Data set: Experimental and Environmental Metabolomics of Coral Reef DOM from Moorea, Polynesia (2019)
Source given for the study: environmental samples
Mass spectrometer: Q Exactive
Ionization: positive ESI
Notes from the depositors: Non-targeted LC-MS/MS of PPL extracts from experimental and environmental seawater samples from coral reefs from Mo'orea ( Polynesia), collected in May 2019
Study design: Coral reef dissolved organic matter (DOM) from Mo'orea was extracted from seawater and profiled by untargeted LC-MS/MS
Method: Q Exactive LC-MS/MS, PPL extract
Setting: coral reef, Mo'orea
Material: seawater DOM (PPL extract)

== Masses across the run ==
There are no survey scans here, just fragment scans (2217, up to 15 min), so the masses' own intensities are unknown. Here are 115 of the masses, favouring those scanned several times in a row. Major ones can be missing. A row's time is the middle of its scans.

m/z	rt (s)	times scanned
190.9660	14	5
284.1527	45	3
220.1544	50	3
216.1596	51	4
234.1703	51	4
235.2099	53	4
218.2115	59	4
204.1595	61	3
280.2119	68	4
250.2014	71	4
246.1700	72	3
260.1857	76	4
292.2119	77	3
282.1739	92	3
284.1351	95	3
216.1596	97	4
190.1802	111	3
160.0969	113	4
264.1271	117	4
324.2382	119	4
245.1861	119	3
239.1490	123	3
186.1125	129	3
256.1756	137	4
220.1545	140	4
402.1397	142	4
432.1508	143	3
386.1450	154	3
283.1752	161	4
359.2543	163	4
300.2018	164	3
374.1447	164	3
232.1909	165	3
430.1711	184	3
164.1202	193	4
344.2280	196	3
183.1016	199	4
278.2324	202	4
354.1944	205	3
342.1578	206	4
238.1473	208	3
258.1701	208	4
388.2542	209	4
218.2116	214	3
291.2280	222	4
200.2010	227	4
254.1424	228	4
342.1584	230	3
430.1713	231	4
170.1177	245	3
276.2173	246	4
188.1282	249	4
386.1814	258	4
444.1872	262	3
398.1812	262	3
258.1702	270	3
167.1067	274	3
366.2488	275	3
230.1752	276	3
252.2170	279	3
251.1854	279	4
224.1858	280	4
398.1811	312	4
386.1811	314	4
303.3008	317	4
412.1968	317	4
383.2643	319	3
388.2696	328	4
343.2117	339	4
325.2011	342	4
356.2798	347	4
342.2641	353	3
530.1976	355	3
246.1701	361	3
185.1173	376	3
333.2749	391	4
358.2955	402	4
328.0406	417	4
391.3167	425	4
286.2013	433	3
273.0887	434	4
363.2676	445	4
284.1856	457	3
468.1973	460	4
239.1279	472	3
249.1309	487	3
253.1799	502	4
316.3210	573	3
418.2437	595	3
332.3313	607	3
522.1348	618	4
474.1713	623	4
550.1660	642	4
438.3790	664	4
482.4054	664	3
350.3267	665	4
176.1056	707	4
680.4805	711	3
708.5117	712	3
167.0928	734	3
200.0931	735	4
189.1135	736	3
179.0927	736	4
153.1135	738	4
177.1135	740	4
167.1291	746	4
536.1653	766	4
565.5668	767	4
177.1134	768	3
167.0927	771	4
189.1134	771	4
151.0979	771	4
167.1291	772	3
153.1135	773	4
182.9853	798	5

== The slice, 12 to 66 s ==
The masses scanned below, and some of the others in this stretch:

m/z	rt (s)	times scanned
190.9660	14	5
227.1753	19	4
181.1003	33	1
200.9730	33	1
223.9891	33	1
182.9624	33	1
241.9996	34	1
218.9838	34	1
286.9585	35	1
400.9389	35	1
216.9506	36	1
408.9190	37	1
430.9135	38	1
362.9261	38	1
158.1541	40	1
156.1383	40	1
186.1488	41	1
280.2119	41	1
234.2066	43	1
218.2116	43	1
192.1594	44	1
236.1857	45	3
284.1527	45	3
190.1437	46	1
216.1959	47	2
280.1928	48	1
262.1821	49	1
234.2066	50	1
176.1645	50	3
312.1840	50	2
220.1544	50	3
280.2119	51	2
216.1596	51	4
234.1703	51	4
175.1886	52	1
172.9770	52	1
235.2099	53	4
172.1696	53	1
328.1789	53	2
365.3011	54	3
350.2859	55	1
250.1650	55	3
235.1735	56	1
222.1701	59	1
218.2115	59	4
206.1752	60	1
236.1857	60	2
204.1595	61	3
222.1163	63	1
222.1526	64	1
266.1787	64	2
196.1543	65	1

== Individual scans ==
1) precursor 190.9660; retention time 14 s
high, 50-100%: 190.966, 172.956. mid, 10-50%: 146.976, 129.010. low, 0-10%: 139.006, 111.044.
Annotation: C7H5Cl2O2+; most likely C7H4Cl2O2 as [M+H]+. No structure assigned.
Peak assignments:
146.976 C6H5Cl2+
172.956 C7H3Cl2O+
190.966 C7H5Cl2O2+ precursor
Structure candidates for C7H4Cl2O2 [M+H]+, most likely first:
2,4-Dichlorobenzoic acid, O=C(O)c1ccc(Cl)cc1Cl (0.30)
2,6-dichlorobenzoic acid, O=C(O)c1c(Cl)cccc1Cl (0.10)
2,5-dichlorobenzoic acid, O=C(O)c1cc(Cl)ccc1Cl (0.09)
3,4-dichlorobenzoic acid, O=C(O)c1ccc(Cl)c(Cl)c1 (0.05)
2,3-dichlorobenzoic acid, O=C(O)c1cccc(Cl)c1Cl (0.05)
something else (0.41)

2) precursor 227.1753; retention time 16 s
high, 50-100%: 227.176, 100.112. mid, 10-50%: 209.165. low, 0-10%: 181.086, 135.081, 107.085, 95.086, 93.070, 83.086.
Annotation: Composition C12H23N2O2+; not identified further.
Peak assignments:
83.086 C6H11+
93.070 C7H9+
95.086 C7H11+
100.112 C6H14N+
107.085 C8H11+
135.081 C9H11O+
209.165 C12H21N2O+
227.176 C12H23N2O2+ precursor

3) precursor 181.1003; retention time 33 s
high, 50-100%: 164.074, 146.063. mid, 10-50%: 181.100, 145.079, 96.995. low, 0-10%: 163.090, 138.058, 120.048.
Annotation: C6H17N2O2S+; most likely C6H16N2O2S as [M+H]+. No structure assigned.
Peak assignments:
120.048 C4H10NOS+
138.058 C4H12NO2S+
145.079 C6H13N2S+
146.063 C6H12NOS+
163.090 C6H15N2OS+
164.074 C6H14NO2S+
181.100 C6H17N2O2S+ precursor

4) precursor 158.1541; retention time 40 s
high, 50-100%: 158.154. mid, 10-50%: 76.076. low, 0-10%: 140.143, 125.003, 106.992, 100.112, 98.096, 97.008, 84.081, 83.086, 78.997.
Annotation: Composition C9H20NO+; not identified further.
Peak assignments:
76.076 C3H10NO+
83.086 C6H11+
84.081 C5H10N+
98.096 C6H12N+
100.112 C6H14N+
140.143 C9H18N+
158.154 C9H20NO+ precursor

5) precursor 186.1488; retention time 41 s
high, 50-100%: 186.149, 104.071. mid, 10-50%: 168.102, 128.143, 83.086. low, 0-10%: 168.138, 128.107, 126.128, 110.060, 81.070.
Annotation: C10H20NO2+; most likely C10H19NO2 as [M+H]+. No structure assigned.
Peak assignments:
81.070 C6H9+
83.086 C6H11+
104.071 C4H10NO2+
126.128 C8H16N+
128.107 C7H14NO+
128.143 C8H18N+
168.138 C10H18NO+
186.149 C10H20NO2+ precursor

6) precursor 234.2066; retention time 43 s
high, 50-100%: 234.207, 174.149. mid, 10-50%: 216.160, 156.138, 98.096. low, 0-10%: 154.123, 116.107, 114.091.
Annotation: C12H28NO3+; most likely C12H27NO3 as [M+H]+. No structure assigned. Likely class: Organooxygen compounds.
Peak assignments:
98.096 C6H12N+
114.091 C6H12NO+
116.107 C6H14NO+
154.123 C9H16NO+
156.138 C9H18NO+
174.149 C9H20NO2+
234.207 C12H28NO3+ precursor

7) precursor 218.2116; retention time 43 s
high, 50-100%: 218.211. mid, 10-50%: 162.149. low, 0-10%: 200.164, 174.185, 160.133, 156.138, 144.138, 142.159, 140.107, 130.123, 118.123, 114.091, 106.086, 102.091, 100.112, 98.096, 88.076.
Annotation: Composition C12H28NO2+; not identified further.
Peak assignments:
88.076 C4H10NO+
98.096 C6H12N+
100.112 C6H14N+
102.091 C5H12NO+
106.086 C4H12NO2+
114.091 C6H12NO+
118.123 C6H16NO+
130.123 C7H16NO+
142.159 C9H20N+
144.138 C8H18NO+
156.138 C9H18NO+
160.133 C8H18NO2+
162.149 C8H20NO2+
174.185 C10H24NO+
218.211 C12H28NO2+ precursor

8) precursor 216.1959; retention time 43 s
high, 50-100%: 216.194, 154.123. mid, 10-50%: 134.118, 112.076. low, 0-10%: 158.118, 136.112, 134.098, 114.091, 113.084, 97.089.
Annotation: C12H26NO2+; most likely C12H25NO2 as [M+H]+. No structure assigned.
Peak assignments:
112.076 C6H10NO+
114.091 C6H12NO+
134.118 C6H16NO2+
136.112 C9H14N+
154.123 C9H16NO+
158.118 C8H16NO2+
216.194 C12H26NO2+ precursor
Structure candidates for C12H25NO2 [M+H]+, most likely first:
3-[cyclohexyl(3-hydroxypropyl)amino]propan-1-ol, OCCCN(CCCO)C1CCCCC1 (0.17)
something else (0.83)

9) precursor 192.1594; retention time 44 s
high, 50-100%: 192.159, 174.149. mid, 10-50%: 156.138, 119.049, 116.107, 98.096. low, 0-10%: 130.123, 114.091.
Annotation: C9H21NO3, seen as [M+H]+. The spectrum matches Triisopropanolamine, CC(O)CN(CC(C)O)CC(C)O (MSI level 2). No standard was run, so an isomer is possible.
Peak assignments:
98.096 C6H12N+
114.091 C6H12NO+
116.107 C6H14NO+
156.138 C9H18NO+
174.149 C9H20NO2+
192.159 C9H22NO3+ precursor

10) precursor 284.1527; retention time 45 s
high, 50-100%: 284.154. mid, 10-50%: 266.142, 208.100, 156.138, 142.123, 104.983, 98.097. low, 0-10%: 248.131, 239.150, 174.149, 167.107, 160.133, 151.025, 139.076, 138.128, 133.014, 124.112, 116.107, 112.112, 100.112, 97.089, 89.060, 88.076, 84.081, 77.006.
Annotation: Tentative composition C11H26NO5S+.
Peak assignments:
77.006 C2H5OS+
84.081 C5H10N+
88.076 C4H10NO+
89.060 C4H9O2+
98.097 C6H12N+
100.112 C6H14N+
104.983 C2HO5+
112.112 C7H14N+
116.107 C6H14NO+
124.112 C8H14N+
133.014 C4H5O5+
138.128 C9H16N+
139.076 C8H11O2+
142.123 C8H16NO+
156.138 C9H18NO+
160.133 C8H18NO2+
167.107 C10H15O2+
174.149 C9H20NO2+
208.100 C8H18NO3S+
248.131 C11H22NO3S+
266.142 C11H24NO4S+
284.154 C11H26NO5S+ precursor

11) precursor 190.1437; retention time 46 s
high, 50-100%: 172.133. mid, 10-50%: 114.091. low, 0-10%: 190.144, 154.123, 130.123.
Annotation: C9H20NO3+; most likely C9H19NO3 as [M+H]+. No structure assigned.
Peak assignments:
114.091 C6H12NO+
130.123 C7H16NO+
154.123 C9H16NO+
172.133 C9H18NO2+
190.144 C9H20NO3+ precursor

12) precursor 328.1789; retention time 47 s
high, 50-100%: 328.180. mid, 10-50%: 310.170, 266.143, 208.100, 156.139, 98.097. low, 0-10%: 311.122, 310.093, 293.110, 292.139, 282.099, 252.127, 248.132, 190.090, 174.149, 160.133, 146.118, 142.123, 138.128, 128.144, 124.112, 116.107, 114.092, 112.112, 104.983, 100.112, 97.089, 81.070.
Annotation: By mass alone: 174.149 C9H20NO2+, 160.133 C8H18NO2+, 156.139 C9H18NO+, 146.118 C7H16NO2+, 142.123 C8H16NO+, 138.128 C9H16N+, 128.144 C8H18N+, 124.112 C8H14N+, 116.107 C6H14NO+, 114.092 C6H12NO+, 112.112 C7H14N+, 100.112 C6H14N+, 98.097 C6H12N+, 81.070 C6H9+.

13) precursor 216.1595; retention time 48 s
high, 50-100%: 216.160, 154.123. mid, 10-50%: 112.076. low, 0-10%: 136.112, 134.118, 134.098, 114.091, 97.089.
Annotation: C11H22NO3+; most likely C11H21NO3 as [M+H]+. No structure assigned.
Peak assignments:
112.076 C6H10NO+
114.091 C6H12NO+
134.118 C6H16NO2+
136.112 C9H14N+
154.123 C9H16NO+
216.160 C11H22NO3+ precursor

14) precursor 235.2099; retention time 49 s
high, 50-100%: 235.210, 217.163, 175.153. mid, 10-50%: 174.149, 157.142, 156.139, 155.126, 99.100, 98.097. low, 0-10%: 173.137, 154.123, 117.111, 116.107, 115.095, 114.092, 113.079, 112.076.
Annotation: Composition C12H28NO3+; not identified further. The selected precursor is its M+1 isotope peak.

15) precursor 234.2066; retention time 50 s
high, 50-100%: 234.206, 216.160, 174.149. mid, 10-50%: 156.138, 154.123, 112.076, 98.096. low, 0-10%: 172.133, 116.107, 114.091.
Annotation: Composition C12H28NO3+; not identified further. This scan alone may not settle the call.
Peak assignments:
98.096 C6H12N+
112.076 C6H10NO+
114.091 C6H12NO+
116.107 C6H14NO+
154.123 C9H16NO+
156.138 C9H18NO+
172.133 C9H18NO2+
174.149 C9H20NO2+
234.206 C12H28NO3+ precursor

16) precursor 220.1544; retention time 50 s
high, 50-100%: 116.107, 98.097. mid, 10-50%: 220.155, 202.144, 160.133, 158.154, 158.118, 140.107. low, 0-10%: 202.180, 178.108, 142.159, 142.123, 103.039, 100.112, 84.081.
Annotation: C10H22NO4+; most likely C10H21NO4 as [M+H]+. No structure assigned.
Peak assignments:
84.081 C5H10N+
98.097 C6H12N+
100.112 C6H14N+
103.039 C4H7O3+
116.107 C6H14NO+
140.107 C8H14NO+
142.123 C8H16NO+
142.159 C9H20N+
158.118 C8H16NO2+
158.154 C9H20NO+
160.133 C8H18NO2+
178.108 C7H16NO4+
202.144 C10H20NO3+
220.155 C10H22NO4+ precursor

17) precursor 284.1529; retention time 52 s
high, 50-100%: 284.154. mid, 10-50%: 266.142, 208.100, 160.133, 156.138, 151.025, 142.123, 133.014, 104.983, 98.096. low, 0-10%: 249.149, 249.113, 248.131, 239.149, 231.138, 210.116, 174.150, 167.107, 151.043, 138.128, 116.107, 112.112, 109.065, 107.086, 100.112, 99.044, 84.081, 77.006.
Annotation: Tentative composition C11H26NO5S+.
Peak assignments:
77.006 C2H5OS+
84.081 C5H10N+
98.096 C6H12N+
99.044 C5H7O2+
100.112 C6H14N+
104.983 C2HO5+
107.086 C8H11+
109.065 C7H9O+
112.112 C7H14N+
116.107 C6H14NO+
133.014 C4H5O5+
138.128 C9H16N+
142.123 C8H16NO+
151.043 C5H11O3S+
156.138 C9H18NO+
160.133 C8H18NO2+
167.107 C10H15O2+
174.150 C9H20NO2+
208.100 C8H18NO3S+
210.116 C8H20NO3S+
248.131 C11H22NO3S+
266.142 C11H24NO4S+
284.154 C11H26NO5S+ precursor

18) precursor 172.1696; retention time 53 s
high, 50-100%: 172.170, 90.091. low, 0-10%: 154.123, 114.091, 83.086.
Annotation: C10H22NO+; most likely C10H21NO as [M+H]+. No structure assigned.
Peak assignments:
83.086 C6H11+
90.091 C4H12NO+
114.091 C6H12NO+
172.170 C10H22NO+ precursor

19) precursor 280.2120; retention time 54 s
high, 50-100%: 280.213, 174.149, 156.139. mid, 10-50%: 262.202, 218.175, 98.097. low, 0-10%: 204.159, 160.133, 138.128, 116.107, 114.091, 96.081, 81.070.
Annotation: Composition C13H30NO5+; not identified further.
Peak assignments:
81.070 C6H9+
96.081 C6H10N+
98.097 C6H12N+
114.091 C6H12NO+
116.107 C6H14NO+
138.128 C9H16N+
160.133 C8H18NO2+
174.149 C9H20NO2+
204.159 C10H22NO3+
218.175 C11H24NO3+
262.202 C13H28NO4+
280.213 C13H30NO5+ precursor

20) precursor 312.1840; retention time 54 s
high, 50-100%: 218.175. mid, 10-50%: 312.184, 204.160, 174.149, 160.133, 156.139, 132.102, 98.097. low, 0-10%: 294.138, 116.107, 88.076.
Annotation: Candidate ion formulas, none certain: C13H30NO5S+, score 0.73. Top candidate: [M+H]+ of C13H29NO5S. Assuming C13H30NO5S+: assigned product ions: 218.175 C11H24NO3+, 204.160 C10H22NO3+, 174.149 C9H20NO2+, 160.133 C8H18NO2+, 156.139 C9H18NO+, 132.102 C6H14NO2+, 116.107 C6H14NO+, 98.097 C6H12N+, 88.076 C4H10NO+.

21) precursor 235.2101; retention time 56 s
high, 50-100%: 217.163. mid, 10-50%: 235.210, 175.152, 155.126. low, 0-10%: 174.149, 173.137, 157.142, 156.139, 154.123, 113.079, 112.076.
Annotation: Tentative composition C12H28NO3+. The selected precursor is its M+1 isotope peak.

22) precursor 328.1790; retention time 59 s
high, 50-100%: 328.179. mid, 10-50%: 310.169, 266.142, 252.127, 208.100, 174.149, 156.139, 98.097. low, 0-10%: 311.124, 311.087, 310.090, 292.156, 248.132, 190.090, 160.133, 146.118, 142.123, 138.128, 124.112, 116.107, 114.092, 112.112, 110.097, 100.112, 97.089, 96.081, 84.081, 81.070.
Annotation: Neutral losses: H2O to 310.169. By mass alone: 174.149 C9H20NO2+, 160.133 C8H18NO2+, 156.139 C9H18NO+, 146.118 C7H16NO2+, 142.123 C8H16NO+, 138.128 C9H16N+, 124.112 C8H14N+, 116.107 C6H14NO+, 114.092 C6H12NO+, 112.112 C7H14N+, 110.097 C7H12N+, 100.112 C6H14N+, 98.097 C6H12N+, 96.081 C6H10N+, 84.081 C5H10N+, 81.070 C6H9+. Candidate ion formulas, none certain: C13H30NO6S+, score 0.26.

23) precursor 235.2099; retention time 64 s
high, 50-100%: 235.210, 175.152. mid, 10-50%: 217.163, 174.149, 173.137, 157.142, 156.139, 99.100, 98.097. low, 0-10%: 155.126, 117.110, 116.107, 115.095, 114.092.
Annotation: Composition C12H28NO3+; not identified further. The selected precursor is its M+1 isotope peak.

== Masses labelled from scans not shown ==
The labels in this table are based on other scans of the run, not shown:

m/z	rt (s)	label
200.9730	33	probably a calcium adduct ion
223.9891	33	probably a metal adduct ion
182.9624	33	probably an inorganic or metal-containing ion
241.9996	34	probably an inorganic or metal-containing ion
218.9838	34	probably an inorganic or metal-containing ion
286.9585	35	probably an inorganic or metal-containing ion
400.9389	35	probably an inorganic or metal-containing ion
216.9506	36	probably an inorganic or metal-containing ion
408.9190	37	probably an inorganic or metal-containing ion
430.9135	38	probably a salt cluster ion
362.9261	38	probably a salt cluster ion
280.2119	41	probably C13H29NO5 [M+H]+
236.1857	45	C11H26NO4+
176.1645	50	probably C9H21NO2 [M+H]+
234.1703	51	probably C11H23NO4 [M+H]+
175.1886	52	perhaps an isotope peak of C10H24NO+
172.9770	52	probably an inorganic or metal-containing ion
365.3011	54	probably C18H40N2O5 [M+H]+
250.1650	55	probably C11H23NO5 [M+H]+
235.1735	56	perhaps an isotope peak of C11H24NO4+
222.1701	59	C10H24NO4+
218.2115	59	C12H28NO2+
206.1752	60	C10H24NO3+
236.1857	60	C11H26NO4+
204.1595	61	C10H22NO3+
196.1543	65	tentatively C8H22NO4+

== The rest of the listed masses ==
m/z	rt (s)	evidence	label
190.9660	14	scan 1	probably C7H4Cl2O2 [M+H]+
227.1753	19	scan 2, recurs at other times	C12H23N2O2+ (perhaps background, or a peak's tail)
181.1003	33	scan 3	probably C6H16N2O2S [M+H]+
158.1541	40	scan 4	C9H20NO+
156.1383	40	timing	probably [M+H-2H2O]+ of the molecule that gives 192.1594 (putatively Triisopropanolamine), usually a lab contaminant
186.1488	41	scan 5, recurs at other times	probably C10H19NO2 [M+H]+ (perhaps background, or a peak's tail)
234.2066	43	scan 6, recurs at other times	probably C12H27NO3 [M+H]+ (perhaps background, or a peak's tail)
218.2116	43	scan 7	C12H28NO2+
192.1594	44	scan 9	putatively Triisopropanolamine, C9H21NO3 [M+H]+, usually a lab contaminant
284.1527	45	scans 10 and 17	tentatively C11H26NO5S+
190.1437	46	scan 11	probably C9H19NO3 [M+H]+
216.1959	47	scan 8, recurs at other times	probably C12H25NO2 [M+H]+ (perhaps background, or a peak's tail)
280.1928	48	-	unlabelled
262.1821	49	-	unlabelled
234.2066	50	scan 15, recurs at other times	probably C12H28NO3+ (perhaps background, or a peak's tail)
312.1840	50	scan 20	unlabelled
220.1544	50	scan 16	probably C10H21NO4 [M+H]+
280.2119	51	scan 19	C13H30NO5+
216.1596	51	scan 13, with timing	probably [M+H-H2O]+ of the molecule that gives 234.1703 (C11H23NO4)
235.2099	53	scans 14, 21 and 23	perhaps an isotope peak of C12H28NO3+
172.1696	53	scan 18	probably C10H21NO [M+H]+
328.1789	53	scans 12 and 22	unlabelled
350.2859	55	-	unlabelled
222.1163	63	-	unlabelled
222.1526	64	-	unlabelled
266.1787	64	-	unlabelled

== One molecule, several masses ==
- At 44 s, 2 masses probably come from one molecule, putatively Triisopropanolamine (C9H21NO3), usually a lab contaminant: 192.1594 [M+H]+ and 156.1383 [M+H-2H2O]+.
- At 51 s, 2 masses probably come from one molecule, C11H23NO4: 234.1703 [M+H]+ and 216.1596 [M+H-H2O]+.